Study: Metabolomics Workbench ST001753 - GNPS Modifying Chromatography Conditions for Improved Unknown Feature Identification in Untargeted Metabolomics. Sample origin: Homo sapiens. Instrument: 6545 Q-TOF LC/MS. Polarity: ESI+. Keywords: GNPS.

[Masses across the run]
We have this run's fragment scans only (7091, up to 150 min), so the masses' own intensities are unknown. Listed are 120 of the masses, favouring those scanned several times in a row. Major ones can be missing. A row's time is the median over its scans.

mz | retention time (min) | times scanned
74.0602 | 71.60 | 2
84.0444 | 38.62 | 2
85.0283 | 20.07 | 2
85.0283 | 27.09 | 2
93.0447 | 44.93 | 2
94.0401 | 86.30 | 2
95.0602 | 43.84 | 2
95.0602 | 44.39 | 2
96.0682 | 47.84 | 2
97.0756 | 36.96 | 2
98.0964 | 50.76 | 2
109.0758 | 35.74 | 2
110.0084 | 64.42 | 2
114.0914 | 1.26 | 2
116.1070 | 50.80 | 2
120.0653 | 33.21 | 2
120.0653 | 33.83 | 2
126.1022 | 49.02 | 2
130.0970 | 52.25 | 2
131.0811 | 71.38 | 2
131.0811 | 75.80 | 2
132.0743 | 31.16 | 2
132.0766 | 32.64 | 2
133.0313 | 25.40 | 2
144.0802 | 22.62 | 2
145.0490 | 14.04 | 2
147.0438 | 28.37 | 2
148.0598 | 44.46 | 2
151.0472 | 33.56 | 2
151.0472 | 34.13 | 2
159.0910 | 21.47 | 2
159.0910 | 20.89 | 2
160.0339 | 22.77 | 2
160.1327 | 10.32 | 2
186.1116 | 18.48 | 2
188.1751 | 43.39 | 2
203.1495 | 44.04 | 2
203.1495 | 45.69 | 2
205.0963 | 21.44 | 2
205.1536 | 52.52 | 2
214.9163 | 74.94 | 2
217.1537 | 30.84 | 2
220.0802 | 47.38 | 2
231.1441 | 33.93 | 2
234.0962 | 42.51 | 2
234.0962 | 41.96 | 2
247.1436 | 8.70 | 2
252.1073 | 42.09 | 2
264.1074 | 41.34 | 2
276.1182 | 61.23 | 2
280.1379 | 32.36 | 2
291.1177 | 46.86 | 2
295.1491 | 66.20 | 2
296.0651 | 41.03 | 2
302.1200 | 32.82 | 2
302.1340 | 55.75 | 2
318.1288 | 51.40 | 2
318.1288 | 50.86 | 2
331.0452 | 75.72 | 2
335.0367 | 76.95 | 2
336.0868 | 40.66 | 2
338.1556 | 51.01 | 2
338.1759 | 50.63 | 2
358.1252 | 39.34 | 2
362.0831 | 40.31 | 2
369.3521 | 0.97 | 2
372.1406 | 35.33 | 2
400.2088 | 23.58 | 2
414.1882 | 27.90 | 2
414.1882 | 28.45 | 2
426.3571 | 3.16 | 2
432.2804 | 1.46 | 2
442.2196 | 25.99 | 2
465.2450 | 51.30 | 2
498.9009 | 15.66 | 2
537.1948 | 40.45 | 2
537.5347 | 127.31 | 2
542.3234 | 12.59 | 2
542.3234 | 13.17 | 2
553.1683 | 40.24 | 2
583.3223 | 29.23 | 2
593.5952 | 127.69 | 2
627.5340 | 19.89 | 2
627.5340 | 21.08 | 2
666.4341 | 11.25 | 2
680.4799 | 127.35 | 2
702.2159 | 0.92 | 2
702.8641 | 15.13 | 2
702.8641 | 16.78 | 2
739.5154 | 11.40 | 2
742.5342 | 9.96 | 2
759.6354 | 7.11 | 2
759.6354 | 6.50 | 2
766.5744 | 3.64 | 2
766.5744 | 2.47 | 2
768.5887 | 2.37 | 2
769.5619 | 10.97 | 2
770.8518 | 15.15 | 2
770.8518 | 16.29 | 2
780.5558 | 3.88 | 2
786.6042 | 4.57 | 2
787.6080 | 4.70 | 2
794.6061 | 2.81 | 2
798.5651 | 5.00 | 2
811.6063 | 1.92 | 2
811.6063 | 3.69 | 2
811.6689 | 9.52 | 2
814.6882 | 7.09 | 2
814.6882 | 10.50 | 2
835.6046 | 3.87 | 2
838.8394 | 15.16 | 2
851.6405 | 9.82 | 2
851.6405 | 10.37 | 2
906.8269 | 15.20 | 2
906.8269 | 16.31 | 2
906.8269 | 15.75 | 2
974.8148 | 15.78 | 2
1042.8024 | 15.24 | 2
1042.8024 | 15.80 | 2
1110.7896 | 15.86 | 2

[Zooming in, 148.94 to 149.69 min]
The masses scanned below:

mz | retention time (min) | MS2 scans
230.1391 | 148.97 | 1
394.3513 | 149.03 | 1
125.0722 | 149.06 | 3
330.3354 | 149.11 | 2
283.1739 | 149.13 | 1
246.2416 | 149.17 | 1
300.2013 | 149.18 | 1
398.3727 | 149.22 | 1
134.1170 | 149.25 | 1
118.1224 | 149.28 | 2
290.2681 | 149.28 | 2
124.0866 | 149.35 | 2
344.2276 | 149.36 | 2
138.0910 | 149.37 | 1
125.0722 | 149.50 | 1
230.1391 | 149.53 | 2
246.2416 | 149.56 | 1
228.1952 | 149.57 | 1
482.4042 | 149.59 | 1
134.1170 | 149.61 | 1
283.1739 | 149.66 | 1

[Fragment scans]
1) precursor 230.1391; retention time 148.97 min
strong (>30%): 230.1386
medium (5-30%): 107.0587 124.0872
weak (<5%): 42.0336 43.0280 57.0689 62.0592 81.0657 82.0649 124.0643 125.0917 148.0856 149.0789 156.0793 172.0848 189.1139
The ion is C12H16N5+. Estimated probability 0.94. Likely class: Diazines.
Peak assignments:
  230.1386 = precursor
  189.1139 = C10H13N4+ (loss of C2H3N)
  148.0856 = C8H10N3+ (loss of C4H6N2)
  124.0872 = C6H10N3+ (loss of C6H6N2)
  82.0649 = C5H8N+ (loss of C7H8N4)
  57.0689 = C4H9+ (loss of C8H7N5)
  42.0336 = C2H4N+ (loss of C10H12N4)

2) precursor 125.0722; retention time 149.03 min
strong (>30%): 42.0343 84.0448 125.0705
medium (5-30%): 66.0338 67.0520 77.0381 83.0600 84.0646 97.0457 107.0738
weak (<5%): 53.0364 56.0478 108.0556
The ion is C6H9N2O+. Estimated probability 0.92.
Peak assignments:
  125.0705 = precursor
  84.0448 = C4H6NO+ (loss of C2H3N)
  83.0600 = C4H7N2+ (loss of C2H2O)
  66.0338 = C4H4N+ (loss of C2H5NO)
  42.0343 = C2H4N+ (loss of C4H5NO)

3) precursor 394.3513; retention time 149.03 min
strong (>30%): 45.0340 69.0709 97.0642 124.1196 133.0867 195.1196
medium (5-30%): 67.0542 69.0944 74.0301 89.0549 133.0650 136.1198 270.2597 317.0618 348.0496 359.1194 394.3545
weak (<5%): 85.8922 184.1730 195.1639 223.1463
Best ion formula, uncertain: C21H48NO5+. This spectrum alone may not be enough to confirm it. Some main peaks are unassigned, so the spectrum may be mixed.

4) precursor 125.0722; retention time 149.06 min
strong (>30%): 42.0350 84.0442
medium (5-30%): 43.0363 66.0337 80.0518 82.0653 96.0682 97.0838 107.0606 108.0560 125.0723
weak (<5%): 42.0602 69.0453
The ion is C6H9N2O+. Estimated probability 0.92.
Peak assignments:
  125.0723 = precursor
  107.0606 = C6H7N2+ (loss of H2O)
  84.0442 = C4H6NO+ (loss of C2H3N)
  82.0653 = C5H8N+ (loss of HNCO)
  66.0337 = C4H4N+ (loss of C2H5NO)
  42.0350 = C2H4N+ (loss of C4H5NO)

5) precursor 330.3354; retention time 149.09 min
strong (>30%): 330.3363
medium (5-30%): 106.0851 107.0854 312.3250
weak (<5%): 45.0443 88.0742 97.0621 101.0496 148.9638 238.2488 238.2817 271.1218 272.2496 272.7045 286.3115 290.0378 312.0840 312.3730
The ion is C20H44NO2+. Estimated probability 0.95.
Peak assignments:
  330.3363 = precursor
  312.3250 = C20H42NO+ (loss of H2O)
  286.3115 = C18H40NO+ (loss of C2H4O)
  107.0854 = C8H11+
  106.0851 = C4H12NO2+
Possible structures (probability):
  eicosanoate, CCCCCCCCCCCCCCCCCCCC(=O)O as [M+NH4]+ 28%
  2-[hexadecyl(2-hydroxyethyl)amino]ethanol, CCCCCCCCCCCCCCCCN(CCO)CCO as [M+H]+ 4%
  something else 68%

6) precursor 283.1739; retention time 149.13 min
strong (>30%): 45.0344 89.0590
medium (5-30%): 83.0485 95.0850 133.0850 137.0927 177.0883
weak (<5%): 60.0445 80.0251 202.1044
Best structure, with high confidence: Hexaethylene glycol, OCCOCCOCCOCCOCCOCCO (C12H26O7, [M+H]+). Estimated probability 0.95. Likely class: Organooxygen compounds.
Peak assignments:
  133.0850 = C6H13O3+ from *CCOCCOCCO
  95.0850 = C7H11+
  89.0590 = C4H9O2+ from *CCOCCO
  83.0485 = C5H7O+
  45.0344 = C2H5O+
Possible structures for C12H26O7 [M+H]+ (probability):
  Hexaethylene glycol, OCCOCCOCCOCCOCCOCCO 95%
  something else 5%

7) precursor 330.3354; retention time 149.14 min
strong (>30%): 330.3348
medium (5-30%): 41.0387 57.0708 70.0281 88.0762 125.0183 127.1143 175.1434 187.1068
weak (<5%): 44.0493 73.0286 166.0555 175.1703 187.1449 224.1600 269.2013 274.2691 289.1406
The ion is C20H44NO2+. This scan alone may not settle the call.

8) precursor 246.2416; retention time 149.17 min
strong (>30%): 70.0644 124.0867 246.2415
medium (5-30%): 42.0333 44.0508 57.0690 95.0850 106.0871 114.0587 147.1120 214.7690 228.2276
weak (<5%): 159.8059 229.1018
C14H32NO2+; most likely C14H31NO2 as [M+H]+. No structure assigned. Estimated probability 0.70.
Peak assignments:
  246.2415 = precursor
  106.0871 = C4H12NO2+ (loss of C10H20)
  95.0850 = C7H11+
  70.0644 = C4H8N+
  57.0690 = C4H9+ (loss of C10H23NO2)
  42.0333 = C2H4N+
Possible structures (probability):
  2-[decyl(2-hydroxyethyl)amino]ethanol, CCCCCCCCCCN(CCO)CCO as [M+H]+ 16%
  Myristic acid, CCCCCCCCCCCCCC(=O)O as [M+NH4]+ 10%
  something else 74%

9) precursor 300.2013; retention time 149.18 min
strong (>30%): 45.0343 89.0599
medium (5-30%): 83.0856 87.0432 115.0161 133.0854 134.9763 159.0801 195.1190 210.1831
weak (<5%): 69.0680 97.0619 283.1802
[M+NH4]+ of C12H26O7, probably Hexaethylene glycol, OCCOCCOCCOCCOCCOCCO. Estimated probability 0.87.
Peak assignments:
  159.0801 = C11H11O+
  133.0854 = C6H13O3+ from *CCOCCOCCO
  89.0599 = C4H9O2+ from *CCOCCO
  87.0432 = C4H7O2+
  83.0856 = C6H11+
  45.0343 = C2H5O+
Possible structures for C12H26O7 [M+NH4]+ (probability):
  Hexaethylene glycol, OCCOCCOCCOCCOCCOCCO 87%
  something else 13%

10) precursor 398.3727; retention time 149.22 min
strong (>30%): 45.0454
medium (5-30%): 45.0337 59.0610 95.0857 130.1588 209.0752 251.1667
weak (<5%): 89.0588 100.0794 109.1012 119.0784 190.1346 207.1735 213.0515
Formula candidates: C23H48N3O2+, score 0.52. Top candidate: [M+H]+ of C23H47N3O2. Under C23H48N3O2+: peaks explained: 207.1735 C14H23O+, 130.1588 C8H20N+, 95.0857 C7H11+, 59.0610 C2H7N2+, 45.0337 C2H5O+.

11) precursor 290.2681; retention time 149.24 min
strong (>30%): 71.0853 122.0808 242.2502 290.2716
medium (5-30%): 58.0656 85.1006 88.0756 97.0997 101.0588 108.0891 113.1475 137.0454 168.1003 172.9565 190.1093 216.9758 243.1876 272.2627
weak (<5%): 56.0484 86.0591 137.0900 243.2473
By mass alone: 122.0808 C4H12NO3+, 88.0756 C4H10NO+, 85.1006 C6H13+, 71.0853 C5H11+, 58.0656 C3H8N+.

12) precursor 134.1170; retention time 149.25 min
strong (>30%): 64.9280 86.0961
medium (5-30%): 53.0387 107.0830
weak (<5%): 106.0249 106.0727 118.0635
By mass alone: 86.0961 C5H12N+. Commonly read as 86.0961 (leucine or isoleucine immonium), though other structures fit.

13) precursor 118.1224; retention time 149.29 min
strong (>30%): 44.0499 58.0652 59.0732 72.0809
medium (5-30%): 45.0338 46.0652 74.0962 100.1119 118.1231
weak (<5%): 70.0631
[M+H]+ of C6H15NO, probably N,N-Diethylethanolamine, CCN(CC)CCO. Estimated probability 0.80.
Peak assignments:
  118.1231 = precursor
  100.1119 = C6H14N+ (loss of H2O)
  74.0962 = C4H12N+ (loss of C2H4O)
  72.0809 = C4H10N+ (loss of C2H6O)
  58.0652 = C3H8N+ (loss of C3H8O)
  46.0652 = C2H8N+ (loss of C4H8O)
  45.0338 = C2H5O+ (loss of C4H11N)
  44.0499 = C2H6N+ (loss of C4H10O)
Possible structures for C6H15NO [M+H]+ (probability):
  N,N-Diethylethanolamine, CCN(CC)CCO 80%
  something else 20%

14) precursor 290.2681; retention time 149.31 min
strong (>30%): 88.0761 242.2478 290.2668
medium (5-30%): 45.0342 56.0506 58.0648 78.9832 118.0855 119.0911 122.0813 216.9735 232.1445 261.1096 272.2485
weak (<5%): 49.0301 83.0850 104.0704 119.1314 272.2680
The ion is C16H36NO3+. Estimated probability 0.99.
Peak assignments:
  290.2668 = precursor
  242.2478 = C15H32NO+ (loss of CH4O2)
  122.0813 = C4H12NO3+ (loss of C12H24)
  118.0855 = C5H12NO2+ (loss of C11H24O)
  88.0761 = C4H10NO+
  58.0648 = C3H8N+
  56.0506 = C3H6N+
  45.0342 = C2H5O+
Possible structures for C16H35NO3 [M+H]+ (probability):
  N,N-bis(2-hydroxyethyl)dodecan-1-amine oxide, CCCCCCCCCCCC[N+]([O-])(CCO)CCO 52%
  something else 48%

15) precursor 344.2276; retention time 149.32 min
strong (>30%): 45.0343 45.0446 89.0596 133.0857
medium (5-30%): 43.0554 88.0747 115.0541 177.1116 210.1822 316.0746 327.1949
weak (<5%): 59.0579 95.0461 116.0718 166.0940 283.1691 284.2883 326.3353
Best structure, with high confidence: heptaethylene glycol, OCCOCCOCCOCCOCCOCCOCCO (C14H30O8, [M+NH4]+). Estimated probability 0.95. Likely class: Organooxygen compounds.
Peak assignments:
  177.1116 = C8H17O4+ from *CCOCCOCCOCCO
  133.0857 = C6H13O3+ from *CCOCCOCCO
  115.0541 = C9H7+
  89.0596 = C4H9O2+ from *CCOCCO
  45.0343 = C2H5O+
  43.0554 = C3H7+
Possible structures for C14H30O8 [M+NH4]+ (probability):
  heptaethylene glycol, OCCOCCOCCOCCOCCOCCOCCO 95%
  something else 5%

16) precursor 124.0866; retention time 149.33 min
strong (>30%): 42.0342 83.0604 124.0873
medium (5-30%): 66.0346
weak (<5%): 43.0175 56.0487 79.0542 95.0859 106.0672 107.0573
The ion is C6H10N3+. Estimated probability 1.00.
Peak assignments:
  124.0873 = precursor
  83.0604 = C4H7N2+ (loss of C2H3N)
  66.0346 = C4H4N+ (loss of C2H6N2)
  56.0487 = C3H6N+ (loss of C3H4N2)
  42.0342 = C2H4N+ (loss of C4H6N2)

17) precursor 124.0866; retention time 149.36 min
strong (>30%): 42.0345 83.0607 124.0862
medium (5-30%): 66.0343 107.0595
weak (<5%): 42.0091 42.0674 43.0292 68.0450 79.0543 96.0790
The ion is C6H10N3+. Estimated probability 1.00.
Peak assignments:
  124.0862 = precursor
  107.0595 = C6H7N2+ (loss of NH3)
  83.0607 = C4H7N2+ (loss of C2H3N)
  66.0343 = C4H4N+ (loss of C2H6N2)
  42.0345 = C2H4N+ (loss of C4H6N2)

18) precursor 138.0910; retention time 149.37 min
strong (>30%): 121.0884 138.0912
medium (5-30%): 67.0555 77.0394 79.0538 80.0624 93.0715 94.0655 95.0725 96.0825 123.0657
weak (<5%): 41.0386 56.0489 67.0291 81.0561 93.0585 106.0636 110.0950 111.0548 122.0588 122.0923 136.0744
C8H12NO+; most likely C8H11NO as [M+H]+. No structure assigned. Estimated probability 0.71.
Peak assignments:
  138.0912 = precursor
  122.0588 = C7H8NO+ (loss of CH4)
  121.0884 = C8H11N+•
  94.0655 = C6H8N+ (loss of C2H4O)
  79.0538 = C6H7+ (loss of C2H5NO)
  77.0394 = C6H5+ (loss of C2H7NO)
  56.0489 = C3H6N+ (loss of C5H6O)
  41.0386 = C3H5+ (loss of C5H7NO)
Possible structures (probability):
  2,4,6-Trimethylpyridine 1-oxide, Cc1cc(C)[n+]([O-])c(C)c1 as [M+H]+ 25%
  1-hydroxy-2,4,5-trimethylpyridin-1-ium, Cc1cc(C)[n+](O)cc1C as [M]+ 13%
  1-hydroxy-2,3,6-trimethylpyridin-1-ium, Cc1ccc(C)[n+](O)c1C as [M]+ 9%
  1-hydroxy-2,3,4-trimethylpyridin-1-ium, Cc1cc[n+](O)c(C)c1C as [M]+ 7%
  2,3,5-trimethyl-1-oxidopyridin-1-ium, Cc1cc(C)c(C)[n+]([O-])c1 as [M+H]+ 4%
  something else 42%

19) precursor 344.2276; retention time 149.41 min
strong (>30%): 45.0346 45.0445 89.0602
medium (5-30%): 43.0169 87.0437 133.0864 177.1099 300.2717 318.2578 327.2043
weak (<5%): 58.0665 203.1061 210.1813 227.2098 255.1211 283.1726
By mass alone: 89.0602 C4H9O2+, 87.0437 C4H7O2+, 45.0346 C2H5O+, 43.0169 C2H3O+. Commonly read as 89.0602 (polyethylene glycol unit), though other structures fit.

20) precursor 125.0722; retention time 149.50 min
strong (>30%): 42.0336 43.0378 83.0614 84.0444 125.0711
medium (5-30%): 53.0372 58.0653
The ion is C6H9N2O+. Estimated probability 0.91.
Peak assignments:
  125.0711 = precursor
  84.0444 = C4H6NO+ (loss of C2H3N)
  83.0614 = C4H7N2+ (loss of C2H2O)
  58.0653 = C3H8N+ (loss of C3HNO)
  42.0336 = C2H4N+ (loss of C4H5NO)

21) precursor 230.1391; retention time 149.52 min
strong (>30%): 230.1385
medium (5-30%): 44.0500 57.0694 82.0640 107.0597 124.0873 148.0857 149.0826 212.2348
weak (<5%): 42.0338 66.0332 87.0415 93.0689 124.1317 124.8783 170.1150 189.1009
The ion is C12H16N5+. Estimated probability 0.94. Likely class: Diazines.
Peak assignments:
  230.1385 = precursor
  149.0826 = C7H9N4+ (loss of C5H7N)
  148.0857 = C8H10N3+ (loss of C4H6N2)
  124.0873 = C6H10N3+ (loss of C6H6N2)
  107.0597 = C6H7N2+ (loss of C6H9N3)
  93.0689 = C7H9+ (loss of C5H7N5)
  82.0640 = C5H8N+ (loss of C7H8N4)
  57.0694 = C4H9+ (loss of C8H7N5)
  44.0500 = C2H6N+ (loss of C10H10N4)
  42.0338 = C2H4N+ (loss of C10H12N4)

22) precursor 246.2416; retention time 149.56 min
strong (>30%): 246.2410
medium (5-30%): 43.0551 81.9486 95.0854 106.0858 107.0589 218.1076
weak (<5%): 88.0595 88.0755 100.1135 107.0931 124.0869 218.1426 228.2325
Best ion formula, uncertain: C14H32NO2+.

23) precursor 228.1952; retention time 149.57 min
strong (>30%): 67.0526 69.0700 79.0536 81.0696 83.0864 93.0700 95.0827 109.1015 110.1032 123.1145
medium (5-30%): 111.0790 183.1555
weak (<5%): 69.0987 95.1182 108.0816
The ion is C13H26NO2+. Estimated probability 0.98.
Peak assignments:
  109.1015 = C8H13+ (loss of C5H13NO2)
  93.0700 = C7H9+
  83.0864 = C6H11+ (loss of C7H15NO2)
  81.0696 = C6H9+ (loss of C7H17NO2)
  79.0536 = C6H7+
  69.0700 = C5H9+ (loss of C8H17NO2)

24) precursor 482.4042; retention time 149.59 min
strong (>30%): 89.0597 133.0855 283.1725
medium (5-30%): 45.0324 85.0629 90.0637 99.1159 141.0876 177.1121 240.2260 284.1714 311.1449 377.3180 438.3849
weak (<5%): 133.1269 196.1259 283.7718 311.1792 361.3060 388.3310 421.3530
Best ion formula, uncertain: C25H56NO7+. This spectrum alone may not be enough to confirm it. Estimated probability 0.52.
Peak assignments:
  421.3530 = C23H49O6+ (loss of C2H7NO)
  284.1714 = C11H26NO7+ (loss of C14H30)
  99.1159 = C7H15+
  45.0324 = C2H5O+
Possible structures for C25H52O7 [M+NH4]+ (probability):
  CCCCCCCCCCCCCOCCOCCOCCOCCOCCOCCO 11%
  something else 89%

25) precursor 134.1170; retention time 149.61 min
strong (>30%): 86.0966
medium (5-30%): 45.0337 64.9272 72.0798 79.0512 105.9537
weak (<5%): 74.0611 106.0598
C6H16NO2+; most likely C6H15NO2 as [M+H]+. No structure assigned. Estimated probability 0.91.
Peak assignments:
  86.0966 = C5H12N+ (loss of CH4O2)
  72.0798 = C4H10N+ (loss of C2H6O2)
  45.0337 = C2H5O+ (loss of C4H11NO)

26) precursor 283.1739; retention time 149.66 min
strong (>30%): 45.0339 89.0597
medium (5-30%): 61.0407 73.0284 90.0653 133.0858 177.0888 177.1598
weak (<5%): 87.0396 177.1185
Best structure, with high confidence: Hexaethylene glycol, OCCOCCOCCOCCOCCOCCO (C12H26O7, [M+H]+). Estimated probability 0.95. Likely class: Organooxygen compounds.
Peak assignments:
  133.0858 = C6H13O3+ from *CCOCCOCCO
  89.0597 = C4H9O2+ from *CCOCCO
  73.0284 = C3H5O2+
  45.0339 = C2H5O+
Possible structures for C12H26O7 [M+H]+ (probability):
  Hexaethylene glycol, OCCOCCOCCOCCOCCOCCO 95%
  something else 5%

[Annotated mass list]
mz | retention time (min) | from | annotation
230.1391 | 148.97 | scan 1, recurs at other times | C12H16N5+ (perhaps background, or a peak's tail)
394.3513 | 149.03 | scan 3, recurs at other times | tentatively C21H48NO5+ (the spectrum may be mixed) (perhaps background, or a peak's tail)
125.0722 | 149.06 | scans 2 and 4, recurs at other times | C6H9N2O+ (perhaps background, or a peak's tail)
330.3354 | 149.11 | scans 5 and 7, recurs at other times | C20H44NO2+ (perhaps background, or a peak's tail)
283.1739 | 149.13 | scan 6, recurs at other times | Hexaethylene glycol, C12H26O7 [M+H]+, usually a lab contaminant (perhaps background, or a peak's tail)
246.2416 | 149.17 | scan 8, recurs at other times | probably C14H31NO2 [M+H]+ (perhaps background, or a peak's tail)
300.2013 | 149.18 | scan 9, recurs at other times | likely Hexaethylene glycol, C12H26O7 [M+NH4]+, usually a lab contaminant (perhaps background, or a peak's tail)
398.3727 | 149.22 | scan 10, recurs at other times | unknown (perhaps background, or a peak's tail)
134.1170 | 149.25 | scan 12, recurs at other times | unknown (perhaps background, or a peak's tail)
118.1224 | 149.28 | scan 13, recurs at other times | likely N,N-Diethylethanolamine, C6H15NO [M+H]+, usually a lab contaminant (perhaps background, or a peak's tail)
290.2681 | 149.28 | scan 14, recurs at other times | C16H36NO3+ (perhaps background, or a peak's tail)
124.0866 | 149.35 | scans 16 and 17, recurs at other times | C6H10N3+ (perhaps background, or a peak's tail)
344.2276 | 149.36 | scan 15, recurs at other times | heptaethylene glycol, C14H30O8 [M+NH4]+, usually a lab contaminant (perhaps background, or a peak's tail)
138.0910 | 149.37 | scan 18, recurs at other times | probably C8H11NO [M+H]+ (perhaps background, or a peak's tail)
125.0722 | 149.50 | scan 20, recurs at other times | C6H9N2O+ (perhaps background, or a peak's tail)
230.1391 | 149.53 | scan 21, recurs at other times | C12H16N5+ (perhaps background, or a peak's tail)
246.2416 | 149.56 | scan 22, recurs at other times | tentatively C14H32NO2+ (perhaps background, or a peak's tail)
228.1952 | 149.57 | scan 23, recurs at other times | C13H26NO2+ (perhaps background, or a peak's tail)
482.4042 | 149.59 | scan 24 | tentatively C25H56NO7+
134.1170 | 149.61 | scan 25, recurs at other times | probably C6H15NO2 [M+H]+ (perhaps background, or a peak's tail)
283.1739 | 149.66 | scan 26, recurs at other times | Hexaethylene glycol, C12H26O7 [M+H]+, usually a lab contaminant (perhaps background, or a peak's tail)